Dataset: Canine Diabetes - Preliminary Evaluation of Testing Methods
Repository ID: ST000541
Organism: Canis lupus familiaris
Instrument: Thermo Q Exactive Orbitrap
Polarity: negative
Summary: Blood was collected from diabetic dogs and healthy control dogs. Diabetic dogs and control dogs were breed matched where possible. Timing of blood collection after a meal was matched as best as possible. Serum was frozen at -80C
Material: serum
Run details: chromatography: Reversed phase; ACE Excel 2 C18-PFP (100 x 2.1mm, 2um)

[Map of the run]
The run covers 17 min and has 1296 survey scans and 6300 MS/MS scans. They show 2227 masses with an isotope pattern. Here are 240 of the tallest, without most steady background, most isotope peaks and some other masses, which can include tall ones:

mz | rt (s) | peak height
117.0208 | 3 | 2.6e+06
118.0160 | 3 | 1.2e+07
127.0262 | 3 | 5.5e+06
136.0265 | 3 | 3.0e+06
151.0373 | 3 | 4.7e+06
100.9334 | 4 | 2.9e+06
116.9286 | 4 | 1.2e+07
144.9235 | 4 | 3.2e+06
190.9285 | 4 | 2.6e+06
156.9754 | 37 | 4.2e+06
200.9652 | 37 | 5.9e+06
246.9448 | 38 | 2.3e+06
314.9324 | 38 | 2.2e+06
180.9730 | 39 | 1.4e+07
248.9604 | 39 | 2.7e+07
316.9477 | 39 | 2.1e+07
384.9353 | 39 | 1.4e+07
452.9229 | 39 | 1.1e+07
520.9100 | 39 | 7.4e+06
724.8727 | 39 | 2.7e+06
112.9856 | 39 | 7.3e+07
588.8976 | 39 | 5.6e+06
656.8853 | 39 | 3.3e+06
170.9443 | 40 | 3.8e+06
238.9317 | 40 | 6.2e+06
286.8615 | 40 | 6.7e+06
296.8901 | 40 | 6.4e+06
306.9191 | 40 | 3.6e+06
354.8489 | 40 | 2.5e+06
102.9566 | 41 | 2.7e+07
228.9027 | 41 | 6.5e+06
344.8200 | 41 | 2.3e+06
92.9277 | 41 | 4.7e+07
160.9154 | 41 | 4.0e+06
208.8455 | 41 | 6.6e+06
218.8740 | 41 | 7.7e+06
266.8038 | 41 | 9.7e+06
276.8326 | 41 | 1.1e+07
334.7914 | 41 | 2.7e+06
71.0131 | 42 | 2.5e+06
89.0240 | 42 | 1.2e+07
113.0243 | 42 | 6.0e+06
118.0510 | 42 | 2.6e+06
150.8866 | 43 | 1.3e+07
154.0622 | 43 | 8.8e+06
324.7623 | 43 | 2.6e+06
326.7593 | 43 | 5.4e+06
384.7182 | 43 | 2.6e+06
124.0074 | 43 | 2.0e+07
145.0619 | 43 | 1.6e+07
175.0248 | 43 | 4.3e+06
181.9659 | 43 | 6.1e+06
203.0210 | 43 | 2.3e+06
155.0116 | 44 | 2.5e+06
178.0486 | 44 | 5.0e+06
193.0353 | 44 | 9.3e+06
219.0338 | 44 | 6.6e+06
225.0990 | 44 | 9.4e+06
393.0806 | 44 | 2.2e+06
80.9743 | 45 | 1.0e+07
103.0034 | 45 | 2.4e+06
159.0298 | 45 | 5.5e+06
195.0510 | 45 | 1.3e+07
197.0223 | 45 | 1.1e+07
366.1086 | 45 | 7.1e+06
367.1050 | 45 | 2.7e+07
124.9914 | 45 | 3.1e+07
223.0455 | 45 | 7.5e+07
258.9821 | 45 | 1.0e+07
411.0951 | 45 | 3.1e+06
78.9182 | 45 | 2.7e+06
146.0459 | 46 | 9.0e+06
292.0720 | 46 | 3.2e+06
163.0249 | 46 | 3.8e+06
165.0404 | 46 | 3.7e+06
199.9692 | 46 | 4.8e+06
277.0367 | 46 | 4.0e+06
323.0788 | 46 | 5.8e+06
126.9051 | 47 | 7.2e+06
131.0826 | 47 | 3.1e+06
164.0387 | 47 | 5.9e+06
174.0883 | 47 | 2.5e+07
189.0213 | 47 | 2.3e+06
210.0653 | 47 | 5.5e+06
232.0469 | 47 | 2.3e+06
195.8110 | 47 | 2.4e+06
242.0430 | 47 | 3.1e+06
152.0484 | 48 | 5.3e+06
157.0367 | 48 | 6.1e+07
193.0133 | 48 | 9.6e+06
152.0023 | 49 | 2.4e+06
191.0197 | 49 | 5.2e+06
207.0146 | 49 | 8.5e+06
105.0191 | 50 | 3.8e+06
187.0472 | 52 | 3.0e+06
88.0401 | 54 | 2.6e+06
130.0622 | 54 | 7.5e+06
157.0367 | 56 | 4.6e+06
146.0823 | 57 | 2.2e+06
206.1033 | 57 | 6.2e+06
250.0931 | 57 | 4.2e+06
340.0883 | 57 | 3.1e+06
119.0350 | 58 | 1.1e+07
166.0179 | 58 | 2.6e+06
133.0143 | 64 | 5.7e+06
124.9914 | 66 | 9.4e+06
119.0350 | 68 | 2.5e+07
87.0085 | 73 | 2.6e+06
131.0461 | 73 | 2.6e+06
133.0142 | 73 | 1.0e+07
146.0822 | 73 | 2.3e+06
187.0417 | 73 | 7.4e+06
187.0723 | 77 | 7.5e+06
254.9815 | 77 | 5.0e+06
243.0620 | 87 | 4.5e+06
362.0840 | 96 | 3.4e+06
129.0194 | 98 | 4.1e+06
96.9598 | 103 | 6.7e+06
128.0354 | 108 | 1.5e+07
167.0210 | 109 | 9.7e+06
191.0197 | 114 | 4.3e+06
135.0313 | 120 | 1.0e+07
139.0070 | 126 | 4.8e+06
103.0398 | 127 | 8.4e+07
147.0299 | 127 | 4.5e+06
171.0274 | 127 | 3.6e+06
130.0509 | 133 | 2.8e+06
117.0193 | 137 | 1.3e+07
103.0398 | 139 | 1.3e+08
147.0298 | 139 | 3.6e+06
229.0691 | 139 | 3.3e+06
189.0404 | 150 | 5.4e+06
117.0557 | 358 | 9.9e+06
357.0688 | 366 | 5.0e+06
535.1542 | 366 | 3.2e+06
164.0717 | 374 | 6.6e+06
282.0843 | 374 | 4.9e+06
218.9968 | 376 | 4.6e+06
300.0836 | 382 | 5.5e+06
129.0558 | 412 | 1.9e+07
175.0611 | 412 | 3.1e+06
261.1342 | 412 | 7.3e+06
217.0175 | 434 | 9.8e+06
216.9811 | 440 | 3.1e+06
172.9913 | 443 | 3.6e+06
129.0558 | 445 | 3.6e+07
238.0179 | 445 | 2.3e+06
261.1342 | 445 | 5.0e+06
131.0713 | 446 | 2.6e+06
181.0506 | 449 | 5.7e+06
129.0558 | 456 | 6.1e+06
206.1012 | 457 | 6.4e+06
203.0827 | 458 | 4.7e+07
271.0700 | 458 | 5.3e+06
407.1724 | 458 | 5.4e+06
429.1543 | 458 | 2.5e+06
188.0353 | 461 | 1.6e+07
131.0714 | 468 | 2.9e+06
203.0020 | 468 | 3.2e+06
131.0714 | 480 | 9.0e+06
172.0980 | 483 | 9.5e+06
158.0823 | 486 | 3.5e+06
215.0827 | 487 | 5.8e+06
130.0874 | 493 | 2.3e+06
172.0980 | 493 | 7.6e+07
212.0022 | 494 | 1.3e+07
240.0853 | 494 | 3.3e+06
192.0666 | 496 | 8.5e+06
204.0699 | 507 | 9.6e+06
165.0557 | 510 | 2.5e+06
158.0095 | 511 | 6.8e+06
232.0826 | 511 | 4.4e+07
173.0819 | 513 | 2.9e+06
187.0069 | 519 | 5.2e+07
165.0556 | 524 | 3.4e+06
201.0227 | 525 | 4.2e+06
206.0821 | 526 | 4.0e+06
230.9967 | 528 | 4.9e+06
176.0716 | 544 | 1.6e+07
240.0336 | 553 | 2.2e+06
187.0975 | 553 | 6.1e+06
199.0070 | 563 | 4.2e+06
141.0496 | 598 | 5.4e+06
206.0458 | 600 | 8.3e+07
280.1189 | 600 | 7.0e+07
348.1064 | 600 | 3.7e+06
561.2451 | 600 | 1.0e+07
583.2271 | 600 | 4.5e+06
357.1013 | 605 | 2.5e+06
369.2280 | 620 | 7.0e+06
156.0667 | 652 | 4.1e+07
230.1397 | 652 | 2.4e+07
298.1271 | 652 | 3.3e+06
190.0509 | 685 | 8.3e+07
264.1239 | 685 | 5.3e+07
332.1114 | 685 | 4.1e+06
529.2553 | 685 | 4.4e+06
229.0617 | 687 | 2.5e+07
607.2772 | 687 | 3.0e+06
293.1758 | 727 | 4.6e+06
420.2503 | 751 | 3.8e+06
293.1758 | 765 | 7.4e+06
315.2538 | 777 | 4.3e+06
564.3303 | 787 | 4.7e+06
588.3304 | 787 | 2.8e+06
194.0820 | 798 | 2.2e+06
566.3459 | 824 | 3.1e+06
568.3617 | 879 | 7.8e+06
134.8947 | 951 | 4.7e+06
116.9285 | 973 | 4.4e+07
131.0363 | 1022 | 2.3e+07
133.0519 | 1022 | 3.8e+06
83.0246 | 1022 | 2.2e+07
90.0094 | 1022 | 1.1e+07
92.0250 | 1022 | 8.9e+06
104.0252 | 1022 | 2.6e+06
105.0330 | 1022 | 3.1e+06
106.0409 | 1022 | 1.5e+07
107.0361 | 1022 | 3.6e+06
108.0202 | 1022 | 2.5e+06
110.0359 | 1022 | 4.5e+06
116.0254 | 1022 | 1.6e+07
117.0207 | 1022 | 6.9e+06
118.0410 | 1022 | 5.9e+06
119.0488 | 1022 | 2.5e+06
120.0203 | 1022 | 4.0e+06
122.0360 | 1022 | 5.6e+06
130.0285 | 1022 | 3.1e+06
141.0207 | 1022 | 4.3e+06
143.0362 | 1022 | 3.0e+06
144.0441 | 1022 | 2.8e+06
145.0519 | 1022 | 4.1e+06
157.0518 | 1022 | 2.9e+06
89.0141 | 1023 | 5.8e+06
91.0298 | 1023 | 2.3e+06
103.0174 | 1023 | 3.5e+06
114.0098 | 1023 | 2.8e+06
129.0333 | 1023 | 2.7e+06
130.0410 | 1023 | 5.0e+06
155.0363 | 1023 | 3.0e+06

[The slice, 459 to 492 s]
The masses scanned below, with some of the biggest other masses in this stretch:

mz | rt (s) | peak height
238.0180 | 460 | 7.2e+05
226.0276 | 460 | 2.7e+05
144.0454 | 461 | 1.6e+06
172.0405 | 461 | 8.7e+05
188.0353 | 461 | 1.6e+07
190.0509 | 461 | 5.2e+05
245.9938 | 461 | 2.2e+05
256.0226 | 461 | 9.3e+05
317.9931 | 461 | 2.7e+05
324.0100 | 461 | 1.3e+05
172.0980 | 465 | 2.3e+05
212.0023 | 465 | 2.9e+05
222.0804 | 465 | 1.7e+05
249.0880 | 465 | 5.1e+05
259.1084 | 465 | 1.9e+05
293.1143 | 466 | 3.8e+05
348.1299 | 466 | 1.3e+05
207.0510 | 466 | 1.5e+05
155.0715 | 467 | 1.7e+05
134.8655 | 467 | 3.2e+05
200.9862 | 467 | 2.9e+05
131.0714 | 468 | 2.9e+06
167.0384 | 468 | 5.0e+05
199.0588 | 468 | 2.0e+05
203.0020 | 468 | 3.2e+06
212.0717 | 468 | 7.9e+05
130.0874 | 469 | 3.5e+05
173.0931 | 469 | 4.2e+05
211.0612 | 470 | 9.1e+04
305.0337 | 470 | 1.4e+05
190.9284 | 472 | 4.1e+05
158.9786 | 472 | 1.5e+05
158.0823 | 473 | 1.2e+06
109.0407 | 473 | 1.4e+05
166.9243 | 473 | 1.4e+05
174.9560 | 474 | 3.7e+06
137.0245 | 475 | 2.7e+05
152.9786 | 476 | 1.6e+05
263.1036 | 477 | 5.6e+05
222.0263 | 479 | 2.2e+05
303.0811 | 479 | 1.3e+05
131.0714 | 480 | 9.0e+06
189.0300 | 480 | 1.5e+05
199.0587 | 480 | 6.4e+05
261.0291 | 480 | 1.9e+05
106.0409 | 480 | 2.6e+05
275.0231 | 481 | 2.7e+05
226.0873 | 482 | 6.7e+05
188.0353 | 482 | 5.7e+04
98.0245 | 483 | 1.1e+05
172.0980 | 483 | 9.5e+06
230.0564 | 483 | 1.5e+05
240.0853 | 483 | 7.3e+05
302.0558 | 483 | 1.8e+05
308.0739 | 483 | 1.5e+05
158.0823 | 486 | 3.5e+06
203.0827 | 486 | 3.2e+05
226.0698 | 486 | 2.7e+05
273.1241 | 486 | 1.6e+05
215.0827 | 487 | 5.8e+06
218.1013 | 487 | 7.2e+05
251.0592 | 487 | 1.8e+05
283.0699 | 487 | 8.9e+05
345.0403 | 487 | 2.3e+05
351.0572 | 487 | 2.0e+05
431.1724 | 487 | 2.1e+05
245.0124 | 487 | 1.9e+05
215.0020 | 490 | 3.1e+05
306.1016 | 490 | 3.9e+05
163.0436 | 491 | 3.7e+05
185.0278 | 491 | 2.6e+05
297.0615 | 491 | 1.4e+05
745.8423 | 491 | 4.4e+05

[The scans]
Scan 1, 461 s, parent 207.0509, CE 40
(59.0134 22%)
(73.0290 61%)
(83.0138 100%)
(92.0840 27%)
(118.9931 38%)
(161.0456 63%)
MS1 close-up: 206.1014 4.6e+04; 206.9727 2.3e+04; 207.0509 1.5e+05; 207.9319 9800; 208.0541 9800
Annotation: Composition C7H11O7-; not identified further. Confidence 1.00.
Annotated peaks: 161.0456: C6H9O5- loss of CH2O2 | 83.0138: C4H3O2- loss of C3H8O5 | 73.0290: C3H5O2- loss of C4H6O5 | 59.0134: C2H3O2- loss of C5H8O5

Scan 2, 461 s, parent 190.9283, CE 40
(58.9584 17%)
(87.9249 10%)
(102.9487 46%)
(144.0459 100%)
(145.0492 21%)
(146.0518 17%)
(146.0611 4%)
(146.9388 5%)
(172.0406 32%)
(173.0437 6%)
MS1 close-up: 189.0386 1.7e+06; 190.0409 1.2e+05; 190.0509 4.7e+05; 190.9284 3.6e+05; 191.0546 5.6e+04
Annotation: Reads as inorganic or metal-containing ion. This scan alone may not settle the call. Confidence 0.78.

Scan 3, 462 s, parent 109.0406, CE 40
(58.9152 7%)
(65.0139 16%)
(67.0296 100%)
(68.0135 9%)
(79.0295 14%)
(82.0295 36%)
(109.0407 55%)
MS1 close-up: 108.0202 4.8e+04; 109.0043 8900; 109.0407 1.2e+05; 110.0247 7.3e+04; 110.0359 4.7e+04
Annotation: C5H5N2O-; most likely C5H6N2O as [M-H]-. No structure assigned. Confidence 0.96.
Structure candidates for C5H6N2O [M-H]-, most likely first: N-[(Z)-2-cyanoethenyl]acetamide, CC(=O)NC=CC#N, p=0.43 | N-(1-cyanoethenyl)acetamide, C=C(C#N)NC(C)=O, p=0.08 | something else, p=0.49
Annotated peaks: 109.0407: C5H5N2O- precursor | 82.0295: C4H4NO- loss of HCN | 79.0295: C4H3N2- loss of CH2O | 68.0135: C3H2NO- loss of C2H3N | 67.0296: C3H3N2- loss of C2H2O | 65.0139: C3HN2- loss of C2H4O

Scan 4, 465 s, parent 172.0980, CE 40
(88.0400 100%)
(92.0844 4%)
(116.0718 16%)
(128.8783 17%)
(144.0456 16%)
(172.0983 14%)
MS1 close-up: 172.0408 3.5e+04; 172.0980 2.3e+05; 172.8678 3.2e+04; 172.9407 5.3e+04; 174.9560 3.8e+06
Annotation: C8H14NO3-; most likely C8H15NO3 as [M-H]-. No structure assigned. Confidence 0.97. Class: Carboxylic acids and derivatives.
Annotated peaks: 172.0983: C8H14NO3- precursor | 116.0718: C5H10NO2- loss of C3H4O | 88.0400: C3H6NO2- loss of C5H8O

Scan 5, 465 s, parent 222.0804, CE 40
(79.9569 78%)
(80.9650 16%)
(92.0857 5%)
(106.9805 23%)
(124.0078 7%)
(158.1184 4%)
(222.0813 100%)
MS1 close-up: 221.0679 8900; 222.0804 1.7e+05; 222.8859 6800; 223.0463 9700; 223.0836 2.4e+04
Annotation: Reads as inorganic or metal-containing ion. Confidence 0.80.

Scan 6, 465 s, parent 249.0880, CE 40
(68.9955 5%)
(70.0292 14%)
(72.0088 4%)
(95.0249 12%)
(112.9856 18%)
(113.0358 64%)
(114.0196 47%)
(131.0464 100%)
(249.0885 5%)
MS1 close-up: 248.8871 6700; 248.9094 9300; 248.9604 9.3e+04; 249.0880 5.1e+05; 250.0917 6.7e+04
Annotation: [M-H]- of C12H14N2O4; best candidate, uncertain: 4-amino-4-oxo-2-[(2-phenylacetyl)amino]butanoic acid, NC(=O)CC(NC(=O)Cc1ccccc1)C(=O)O. Confidence 0.66. Class: Carboxylic acids and derivatives.
Structure candidates for C12H14N2O4 [M-H]-, most likely first: 4-amino-4-oxo-2-[(2-phenylacetyl)amino]butanoic acid, NC(=O)CC(NC(=O)Cc1ccccc1)C(=O)O, p=0.66 | something else, p=0.34
Annotated peaks: 249.0885: C12H13N2O4- precursor | 131.0464: C4H7N2O3- loss of C8H6O | 114.0196: C4H4NO3- loss of C8H9NO | 113.0358: C4H5N2O2- loss of C8H8O2 | 95.0249: C4H3N2O- loss of C8H10O3 | 72.0088: C2H2NO2- loss of C10H11NO2 | 70.0292: C3H4NO- loss of C9H9NO3

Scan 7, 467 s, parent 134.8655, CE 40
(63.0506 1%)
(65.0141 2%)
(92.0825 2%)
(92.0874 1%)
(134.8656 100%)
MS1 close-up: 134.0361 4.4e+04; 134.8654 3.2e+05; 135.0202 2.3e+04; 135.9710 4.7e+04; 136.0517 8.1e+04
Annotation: Reads as inorganic or metal-containing ion. This scan alone may not settle the call. Confidence 0.78.

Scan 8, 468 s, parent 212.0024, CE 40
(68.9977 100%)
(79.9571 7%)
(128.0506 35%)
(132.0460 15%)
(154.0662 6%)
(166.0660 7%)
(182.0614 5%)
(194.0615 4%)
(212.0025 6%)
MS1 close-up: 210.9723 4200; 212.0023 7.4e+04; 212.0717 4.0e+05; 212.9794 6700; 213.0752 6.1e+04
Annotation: Tentatively Indoxyl sulfate, O=S(=O)(O)Oc1c[nH]c2ccccc12 or a related isomer (C8H7NO4S, [M-H]-). Confidence 0.56. Class: Organic sulfuric acids and derivatives. This scan alone may not settle the call. The spectrum may be mixed.
Structure candidates for C8H7NO4S [M-H]-, most likely first: Indoxyl sulfate, O=S(=O)(O)Oc1c[nH]c2ccccc12, p=0.09 | 1H-indol-7-yl hydrogen sulfate, O=S(=O)(O)Oc1cccc2cc[nH]c12, p=0.09 | O=S(=O)(O)Oc1ccc2[nH]ccc2c1 (in silico), p=0.03 | something else, p=0.79
Annotated peaks: 212.0025: C8H6NO4S- precursor | 132.0460: C8H6NO- loss of SO3 | 68.9977: C3HO2- loss of C5H5NO2S

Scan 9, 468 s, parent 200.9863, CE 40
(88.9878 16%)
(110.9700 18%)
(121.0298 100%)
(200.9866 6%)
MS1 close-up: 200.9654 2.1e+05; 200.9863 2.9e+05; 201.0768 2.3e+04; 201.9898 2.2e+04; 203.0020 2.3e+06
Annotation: C7H5O5S-; most likely C7H6O5S as [M-H]-. No structure assigned. Confidence 0.99.
Structure candidates for C7H6O5S [M-H]-, most likely first: benzoic acid sulfate, O=C(OS(=O)(=O)O)c1ccccc1, p=0.13 | O=Cc1cccc(OS(=O)(=O)O)c1, p=0.04 | something else, p=0.83
Annotated peaks: 200.9866: C7H5O5S- precursor | 121.0298: C7H5O2- loss of SO3 | 88.9878: C2HO4- loss of C5H4OS

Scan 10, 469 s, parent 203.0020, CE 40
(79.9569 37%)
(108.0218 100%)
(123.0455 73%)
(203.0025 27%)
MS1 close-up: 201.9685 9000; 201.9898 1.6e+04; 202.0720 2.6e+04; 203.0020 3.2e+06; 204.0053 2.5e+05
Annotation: C7H7O5S-; most likely C7H8O5S as [M-H]-. No structure assigned. Confidence 0.99. Class: Organic sulfuric acids and derivatives.
Structure candidates for C7H8O5S [M-H]-, most likely first: 2-Methoxyphenol sulfate, COc1ccccc1OS(=O)(=O)O, p=0.12 | 3-Methoxyphenol sulfate, COc1cccc(OS(=O)(=O)O)c1, p=0.03 | something else, p=0.85
Annotated peaks: 203.0025: C7H7O5S- precursor | 123.0455: C7H7O2- loss of SO3 | 108.0218: C6H4O2-•

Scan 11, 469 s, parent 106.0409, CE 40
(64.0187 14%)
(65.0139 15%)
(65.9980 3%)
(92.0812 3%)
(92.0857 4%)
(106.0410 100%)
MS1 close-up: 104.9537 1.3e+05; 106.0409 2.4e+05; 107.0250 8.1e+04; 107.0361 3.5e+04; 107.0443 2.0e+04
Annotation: C5H4N3-; most likely C5H5N3 as [M-H]-. No structure assigned. Confidence 0.97.
Structure candidates for C5H5N3 [M-H]-, most likely first: 2-(1-aminoethylidene)propanedinitrile, CC(N)=C(C#N)C#N, p=0.06 | CC(CC#N)=NC#N (in silico), p=0.05 | something else, p=0.89
Annotated peaks: 106.0410: C5H4N3- precursor | 65.0139: C3HN2- loss of C2H3N | 64.0187: C4H2N- loss of CH2N2

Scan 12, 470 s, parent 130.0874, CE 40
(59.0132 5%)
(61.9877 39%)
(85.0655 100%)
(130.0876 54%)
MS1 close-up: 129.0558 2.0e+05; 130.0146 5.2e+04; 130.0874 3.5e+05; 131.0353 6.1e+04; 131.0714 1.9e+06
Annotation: Composition C6H12NO2-; not identified further. Confidence 1.00.
Annotated peaks: 130.0876: C6H12NO2- precursor | 85.0655: C5H9O- loss of CH3NO | 59.0132: C2H3O2- loss of C4H9N

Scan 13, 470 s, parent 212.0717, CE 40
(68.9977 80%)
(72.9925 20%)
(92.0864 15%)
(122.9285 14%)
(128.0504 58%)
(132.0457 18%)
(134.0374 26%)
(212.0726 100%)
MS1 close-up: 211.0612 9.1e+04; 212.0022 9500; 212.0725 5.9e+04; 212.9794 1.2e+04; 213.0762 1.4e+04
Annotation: C13H10NO2-; most likely C13H11NO2 as [M-H]-. No structure assigned. Confidence 0.89.
Annotated peaks: 212.0726: C13H10NO2- precursor | 134.0374: C8H6O2-• | 132.0457: C8H6NO- loss of C5H4O | 128.0504: C9H6N- loss of C4H4O2 | 68.9977: C3HO2- loss of C10H9N

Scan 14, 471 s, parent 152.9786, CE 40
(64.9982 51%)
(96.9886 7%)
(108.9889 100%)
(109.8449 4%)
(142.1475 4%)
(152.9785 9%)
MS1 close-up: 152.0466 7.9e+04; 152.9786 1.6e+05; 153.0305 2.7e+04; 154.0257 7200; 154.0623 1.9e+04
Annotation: Reads as inorganic or metal-containing ion. Confidence 0.80.

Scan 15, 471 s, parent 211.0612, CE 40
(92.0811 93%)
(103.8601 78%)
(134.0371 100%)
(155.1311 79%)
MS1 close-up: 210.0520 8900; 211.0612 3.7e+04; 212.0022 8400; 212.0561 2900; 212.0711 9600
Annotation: C10H11O5-; most likely C10H12O5 as [M-H]-. No structure assigned. Much of the strong signal is not assigned to this ion.

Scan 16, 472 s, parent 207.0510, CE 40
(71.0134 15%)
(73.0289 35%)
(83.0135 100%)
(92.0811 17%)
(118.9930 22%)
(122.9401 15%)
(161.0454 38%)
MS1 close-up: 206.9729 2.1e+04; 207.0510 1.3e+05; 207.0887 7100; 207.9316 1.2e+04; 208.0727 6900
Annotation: Composition C7H11O7-; not identified further. Confidence 1.00.
Annotated peaks: 161.0454: C6H9O5- loss of CH2O2 | 83.0135: C4H3O2- loss of C3H8O5 | 73.0289: C3H5O2- loss of C4H6O5 | 71.0134: C3H3O2- loss of C4H8O5

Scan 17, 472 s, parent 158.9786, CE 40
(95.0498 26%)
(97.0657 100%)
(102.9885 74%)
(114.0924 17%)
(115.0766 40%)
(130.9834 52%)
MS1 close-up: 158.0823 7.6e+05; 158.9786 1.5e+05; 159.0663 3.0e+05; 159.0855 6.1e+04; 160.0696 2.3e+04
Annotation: Mass differences fit CO to 130.9834. The spectrum may be mixed.

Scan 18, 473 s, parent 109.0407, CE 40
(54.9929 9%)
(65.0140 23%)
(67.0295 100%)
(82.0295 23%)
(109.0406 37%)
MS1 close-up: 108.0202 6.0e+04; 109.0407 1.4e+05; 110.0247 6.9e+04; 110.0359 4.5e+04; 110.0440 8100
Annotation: C5H5N2O-; most likely C5H6N2O as [M-H]-. No structure assigned. Confidence 0.97.
Structure candidates for C5H6N2O [M-H]-, most likely first: N-[(Z)-2-cyanoethenyl]acetamide, CC(=O)NC=CC#N, p=0.43 | N-(1-cyanoethenyl)acetamide, C=C(C#N)NC(C)=O, p=0.08 | something else, p=0.49
Annotated peaks: 109.0406: C5H5N2O- precursor | 82.0295: C4H4NO- loss of HCN | 67.0295: C3H3N2- loss of C2H2O | 65.0140: C3HN2- loss of C2H4O

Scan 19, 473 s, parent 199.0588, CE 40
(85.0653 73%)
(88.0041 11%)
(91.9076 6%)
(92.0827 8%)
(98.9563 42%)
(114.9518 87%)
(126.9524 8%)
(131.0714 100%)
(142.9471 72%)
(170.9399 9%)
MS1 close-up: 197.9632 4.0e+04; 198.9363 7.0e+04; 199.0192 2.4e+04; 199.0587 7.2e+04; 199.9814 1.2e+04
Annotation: Composition C7H12NaO5-; not identified further. Another ion of the same compound would help confirm this. Much of the strong signal is not assigned to this ion. The spectrum may be mixed.

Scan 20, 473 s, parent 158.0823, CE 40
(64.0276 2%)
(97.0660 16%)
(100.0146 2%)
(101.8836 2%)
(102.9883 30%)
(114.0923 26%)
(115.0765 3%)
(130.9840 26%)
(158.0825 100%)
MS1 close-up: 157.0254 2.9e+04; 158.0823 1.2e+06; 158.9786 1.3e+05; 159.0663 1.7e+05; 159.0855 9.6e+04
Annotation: C7H12NO3-; most likely C7H13NO3 as [M-H]-. No structure assigned.

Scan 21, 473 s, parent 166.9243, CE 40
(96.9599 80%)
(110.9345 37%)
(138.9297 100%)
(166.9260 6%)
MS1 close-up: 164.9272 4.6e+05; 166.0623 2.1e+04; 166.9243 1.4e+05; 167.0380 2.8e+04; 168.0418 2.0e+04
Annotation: Reads as inorganic or metal-containing ion. Confidence 0.80.

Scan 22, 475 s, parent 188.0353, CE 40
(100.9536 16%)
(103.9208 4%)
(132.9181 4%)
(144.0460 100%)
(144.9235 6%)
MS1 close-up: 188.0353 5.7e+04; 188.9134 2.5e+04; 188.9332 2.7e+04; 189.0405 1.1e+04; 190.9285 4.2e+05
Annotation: C10H6NO3-; most likely C10H7NO3 as [M-H]-. No structure assigned. Confidence 0.97.
Structure candidates for C10H7NO3 [M-H]-, most likely first: Kynurenic acid, O=C(O)c1cc(=O)c2ccccc2[nH]1, p=0.17 | alpha-cyano-4-hydroxycinnamic acid, N#CC(=Cc1ccc(O)cc1)C(=O)O, p=0.06 | 2-cyano-3-(3-hydroxyphenyl)-2-propenoic acid, N#CC(=Cc1cccc(O)c1)C(=O)O, p=0.03 | something else, p=0.74
Annotated peaks: 144.0460: C9H6NO- loss of CO2

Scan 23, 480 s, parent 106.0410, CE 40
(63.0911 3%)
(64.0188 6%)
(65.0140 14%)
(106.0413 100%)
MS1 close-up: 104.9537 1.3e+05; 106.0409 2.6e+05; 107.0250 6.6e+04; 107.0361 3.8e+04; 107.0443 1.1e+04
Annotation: C5H4N3-; most likely C5H5N3 as [M-H]-. No structure assigned. Confidence 0.95.
Annotated peaks: 106.0413: C5H4N3- precursor | 65.0140: C3HN2- loss of C2H3N | 64.0188: C4H2N- loss of CH2N2

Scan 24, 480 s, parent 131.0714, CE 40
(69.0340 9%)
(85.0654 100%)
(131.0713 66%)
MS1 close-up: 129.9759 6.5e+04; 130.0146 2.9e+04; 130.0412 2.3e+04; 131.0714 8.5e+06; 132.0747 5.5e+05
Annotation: Composition C6H11O3-; not identified further. Confidence 1.00. Class: Fatty Acyls.
Annotated peaks: 131.0713: C6H11O3- precursor | 85.0654: C5H9O- loss of CH2O2 | 69.0340: C4H5O- loss of C2H6O2

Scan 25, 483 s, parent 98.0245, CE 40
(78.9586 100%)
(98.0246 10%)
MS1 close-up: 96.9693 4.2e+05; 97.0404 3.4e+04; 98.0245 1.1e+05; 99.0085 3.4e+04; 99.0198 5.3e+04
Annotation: Ion formula probably C4H4NO2-. Possibly formed in the source. Much of the strong signal is not assigned to this ion.

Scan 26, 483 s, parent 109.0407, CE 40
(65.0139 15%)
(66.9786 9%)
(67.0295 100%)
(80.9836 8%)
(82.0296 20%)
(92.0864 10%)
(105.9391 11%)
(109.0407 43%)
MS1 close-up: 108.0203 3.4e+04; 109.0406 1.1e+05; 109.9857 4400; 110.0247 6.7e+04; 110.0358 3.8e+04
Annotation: C5H5N2O-; most likely C5H6N2O as [M-H]-. No structure assigned. Confidence 0.97.
Structure candidates for C5H6N2O [M-H]-, most likely first: N-[(Z)-2-cyanoethenyl]acetamide, CC(=O)NC=CC#N, p=0.43 | N-(1-cyanoethenyl)acetamide, C=C(C#N)NC(C)=O, p=0.08 | something else, p=0.49
Annotated peaks: 109.0407: C5H5N2O- precursor | 82.0296: C4H4NO- loss of HCN | 67.0295: C3H3N2- loss of C2H2O | 65.0139: C3HN2- loss of C2H4O

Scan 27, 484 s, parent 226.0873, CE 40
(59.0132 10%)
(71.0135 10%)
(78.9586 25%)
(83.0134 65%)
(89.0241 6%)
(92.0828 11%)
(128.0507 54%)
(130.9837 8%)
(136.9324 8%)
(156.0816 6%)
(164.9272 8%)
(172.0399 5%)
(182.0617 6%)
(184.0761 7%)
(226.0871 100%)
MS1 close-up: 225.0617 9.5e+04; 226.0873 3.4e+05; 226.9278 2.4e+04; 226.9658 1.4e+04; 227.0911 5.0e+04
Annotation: C14H12NO2-; most likely C14H13NO2 as [M-H]-. No structure assigned. Confidence 0.74.
Structure candidates for C14H13NO2 [M-H]-, most likely first: 6-(1H-indol-3-yl)hex-5-ene-2,4-dione, CC(=O)CC(=O)C=Cc1c[nH]c2ccccc12, p=0.12 | O=C1C=C(O)CC2N1c1ccccc1C21CC1, p=0.04 | something else, p=0.84
Annotated peaks: 226.0871: C14H12NO2- precursor | 184.0761: C12H10NO- loss of C2H2O | 182.0617: C12H8NO- loss of C2H4O | 172.0399: C10H6NO2- loss of C4H6 | 156.0816: C11H10N- loss of C3H2O2 | 128.0507: C9H6N- loss of C5H6O2 | 83.0134: C4H3O2- loss of C10H9N | 71.0135: C3H3O2- loss of C11H9N | 59.0132: C2H3O2- loss of C12H9N

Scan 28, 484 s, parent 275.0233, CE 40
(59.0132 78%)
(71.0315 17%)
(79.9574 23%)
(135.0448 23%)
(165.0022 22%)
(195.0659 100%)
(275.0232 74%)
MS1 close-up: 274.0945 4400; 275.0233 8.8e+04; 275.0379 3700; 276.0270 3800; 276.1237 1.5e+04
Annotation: [M-H]- of C10H12O7S; probably Dihydro-ferulic acid sulfate, COc1cc(CCC(=O)O)ccc1OS(=O)(=O)O or a near isomer. Confidence 0.89. Class: Phenylpropanoic acids.
Structure candidates for C10H12O7S [M-H]-, most likely first: Dihydro-ferulic acid sulfate, COc1cc(CCC(=O)O)ccc1OS(=O)(=O)O, p=0.20 | COc1ccc(CCC(=O)O)cc1OS(=O)(=O)O, p=0.10 | something else, p=0.70
Annotated peaks: 275.0232: C10H11O7S- precursor | 195.0659: C10H11O4- loss of SO3 | 165.0022: C8H5O2S- loss of C2H6O5 | 135.0448: C8H7O2- loss of C2H4O5S | 59.0132: C2H3O2-

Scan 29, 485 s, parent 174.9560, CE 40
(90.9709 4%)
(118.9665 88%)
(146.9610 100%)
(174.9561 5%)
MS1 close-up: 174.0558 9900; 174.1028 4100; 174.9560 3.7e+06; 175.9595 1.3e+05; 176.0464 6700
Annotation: Likely calcium adduct ion: CaC3H3O6-. Confidence 0.89.

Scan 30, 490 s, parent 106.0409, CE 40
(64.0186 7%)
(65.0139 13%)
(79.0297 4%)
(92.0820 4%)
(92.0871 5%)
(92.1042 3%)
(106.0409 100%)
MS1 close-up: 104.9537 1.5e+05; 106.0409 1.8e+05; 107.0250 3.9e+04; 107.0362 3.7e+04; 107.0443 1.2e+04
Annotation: C5H4N3-; most likely C5H5N3 as [M-H]-. No structure assigned. Confidence 0.95.
Structure candidates for C5H5N3 [M-H]-, most likely first: 2-(1-aminoethylidene)propanedinitrile, CC(N)=C(C#N)C#N, p=0.06 | CC(CC#N)=NC#N (in silico), p=0.05 | something else, p=0.89
Annotated peaks: 106.0409: C5H4N3- precursor | 79.0297: C4H3N2- loss of HCN | 65.0139: C3HN2- loss of C2H3N | 64.0186: C4H2N- loss of CH2N2

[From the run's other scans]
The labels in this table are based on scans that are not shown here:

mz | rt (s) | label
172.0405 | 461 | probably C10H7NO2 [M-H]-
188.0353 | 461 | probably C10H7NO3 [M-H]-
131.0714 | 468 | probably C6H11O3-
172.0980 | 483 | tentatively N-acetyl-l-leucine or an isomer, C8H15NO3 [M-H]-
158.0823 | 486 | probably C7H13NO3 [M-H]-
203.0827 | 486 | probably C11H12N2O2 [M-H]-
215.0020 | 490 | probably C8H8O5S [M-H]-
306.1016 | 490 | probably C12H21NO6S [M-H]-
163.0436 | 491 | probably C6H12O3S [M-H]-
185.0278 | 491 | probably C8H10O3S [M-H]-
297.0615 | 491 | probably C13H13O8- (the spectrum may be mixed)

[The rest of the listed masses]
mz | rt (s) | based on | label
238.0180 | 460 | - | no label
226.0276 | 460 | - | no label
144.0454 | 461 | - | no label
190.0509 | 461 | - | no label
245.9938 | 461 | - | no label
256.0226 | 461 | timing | probably [M-H+HCOONa]- of the molecule that gives 188.0353 (C10H7NO3)
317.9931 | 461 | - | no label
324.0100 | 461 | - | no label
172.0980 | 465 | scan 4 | probably C8H15NO3 [M-H]-
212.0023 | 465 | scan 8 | tentatively Indoxyl sulfate or an isomer, C8H7NO4S [M-H]- (the spectrum may be mixed)
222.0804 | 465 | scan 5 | probably an inorganic or metal-containing ion
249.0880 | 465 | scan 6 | tentatively 4-amino-4-oxo-2-[(2-phenylacetyl)amino]butanoic acid, C12H14N2O4 [M-H]-
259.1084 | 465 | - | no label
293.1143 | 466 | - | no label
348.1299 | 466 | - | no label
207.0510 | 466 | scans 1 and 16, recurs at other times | C7H11O7- (perhaps background, or a peak's tail)
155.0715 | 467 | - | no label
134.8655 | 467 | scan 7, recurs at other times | probably an inorganic or metal-containing ion (perhaps background, or a peak's tail)
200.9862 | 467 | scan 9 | probably C7H6O5S [M-H]-
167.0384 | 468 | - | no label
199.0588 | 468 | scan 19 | probably C7H12NaO5- (the spectrum may be mixed)
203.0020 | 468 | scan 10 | probably C7H8O5S [M-H]-
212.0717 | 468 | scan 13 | probably C13H11NO2 [M-H]-
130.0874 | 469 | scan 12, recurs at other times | C6H12NO2- (perhaps background, or a peak's tail)
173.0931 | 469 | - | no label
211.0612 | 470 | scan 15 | probably C10H12O5 [M-H]- (the spectrum may be mixed)
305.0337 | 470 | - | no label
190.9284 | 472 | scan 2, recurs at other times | probably an inorganic or metal-containing ion (perhaps background, or a peak's tail)
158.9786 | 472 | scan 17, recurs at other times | no label (perhaps background, or a peak's tail)
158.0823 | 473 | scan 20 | probably C7H13NO3 [M-H]-
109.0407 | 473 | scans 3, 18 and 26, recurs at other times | probably C5H6N2O [M-H]- (perhaps background, or a peak's tail)
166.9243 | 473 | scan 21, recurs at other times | probably an inorganic or metal-containing ion (perhaps background, or a peak's tail)
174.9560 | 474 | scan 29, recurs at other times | probably a calcium adduct ion (perhaps background, or a peak's tail)
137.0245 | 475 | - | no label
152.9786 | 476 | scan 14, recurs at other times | probably an inorganic or metal-containing ion (perhaps background, or a peak's tail)
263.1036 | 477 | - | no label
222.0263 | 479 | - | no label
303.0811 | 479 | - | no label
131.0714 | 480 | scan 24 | C6H11O3-
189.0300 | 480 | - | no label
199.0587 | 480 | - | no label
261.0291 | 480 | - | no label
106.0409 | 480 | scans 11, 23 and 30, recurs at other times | probably C5H5N3 [M-H]- (perhaps background, or a peak's tail)
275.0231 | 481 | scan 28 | likely Dihydro-ferulic acid sulfate or an isomer, C10H12O7S [M-H]-
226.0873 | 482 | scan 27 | probably C14H13NO2 [M-H]-
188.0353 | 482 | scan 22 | probably C10H7NO3 [M-H]-
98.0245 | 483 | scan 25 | tentatively C4H4NO2- (the spectrum may be mixed)
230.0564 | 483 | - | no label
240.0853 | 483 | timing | probably [M-H+HCOONa]- of the molecule that gives 172.0980 (tentatively N-acetyl-l-leucine or an isomer)
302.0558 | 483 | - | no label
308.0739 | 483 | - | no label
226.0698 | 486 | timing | probably [M-H+HCOONa]- of the molecule that gives 158.0823 (C7H13NO3)
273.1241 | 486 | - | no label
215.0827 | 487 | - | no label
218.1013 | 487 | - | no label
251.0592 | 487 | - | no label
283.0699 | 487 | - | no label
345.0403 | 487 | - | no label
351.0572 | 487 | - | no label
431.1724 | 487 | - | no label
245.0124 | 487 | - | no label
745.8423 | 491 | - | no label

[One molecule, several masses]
- At 461 s, 2 masses probably come from one molecule, C10H7NO3: 188.0353 [M-H]- and 256.0226 [M-H+HCOONa]-.
- At 483 s, 2 masses probably come from one molecule, tentatively N-acetyl-l-leucine or an isomer (C8H15NO3): 172.0980 [M-H]- and 240.0853 [M-H+HCOONa]-.
- At 486 s, 2 masses probably come from one molecule, C7H13NO3: 158.0823 [M-H]- and 226.0698 [M-H+HCOONa]-.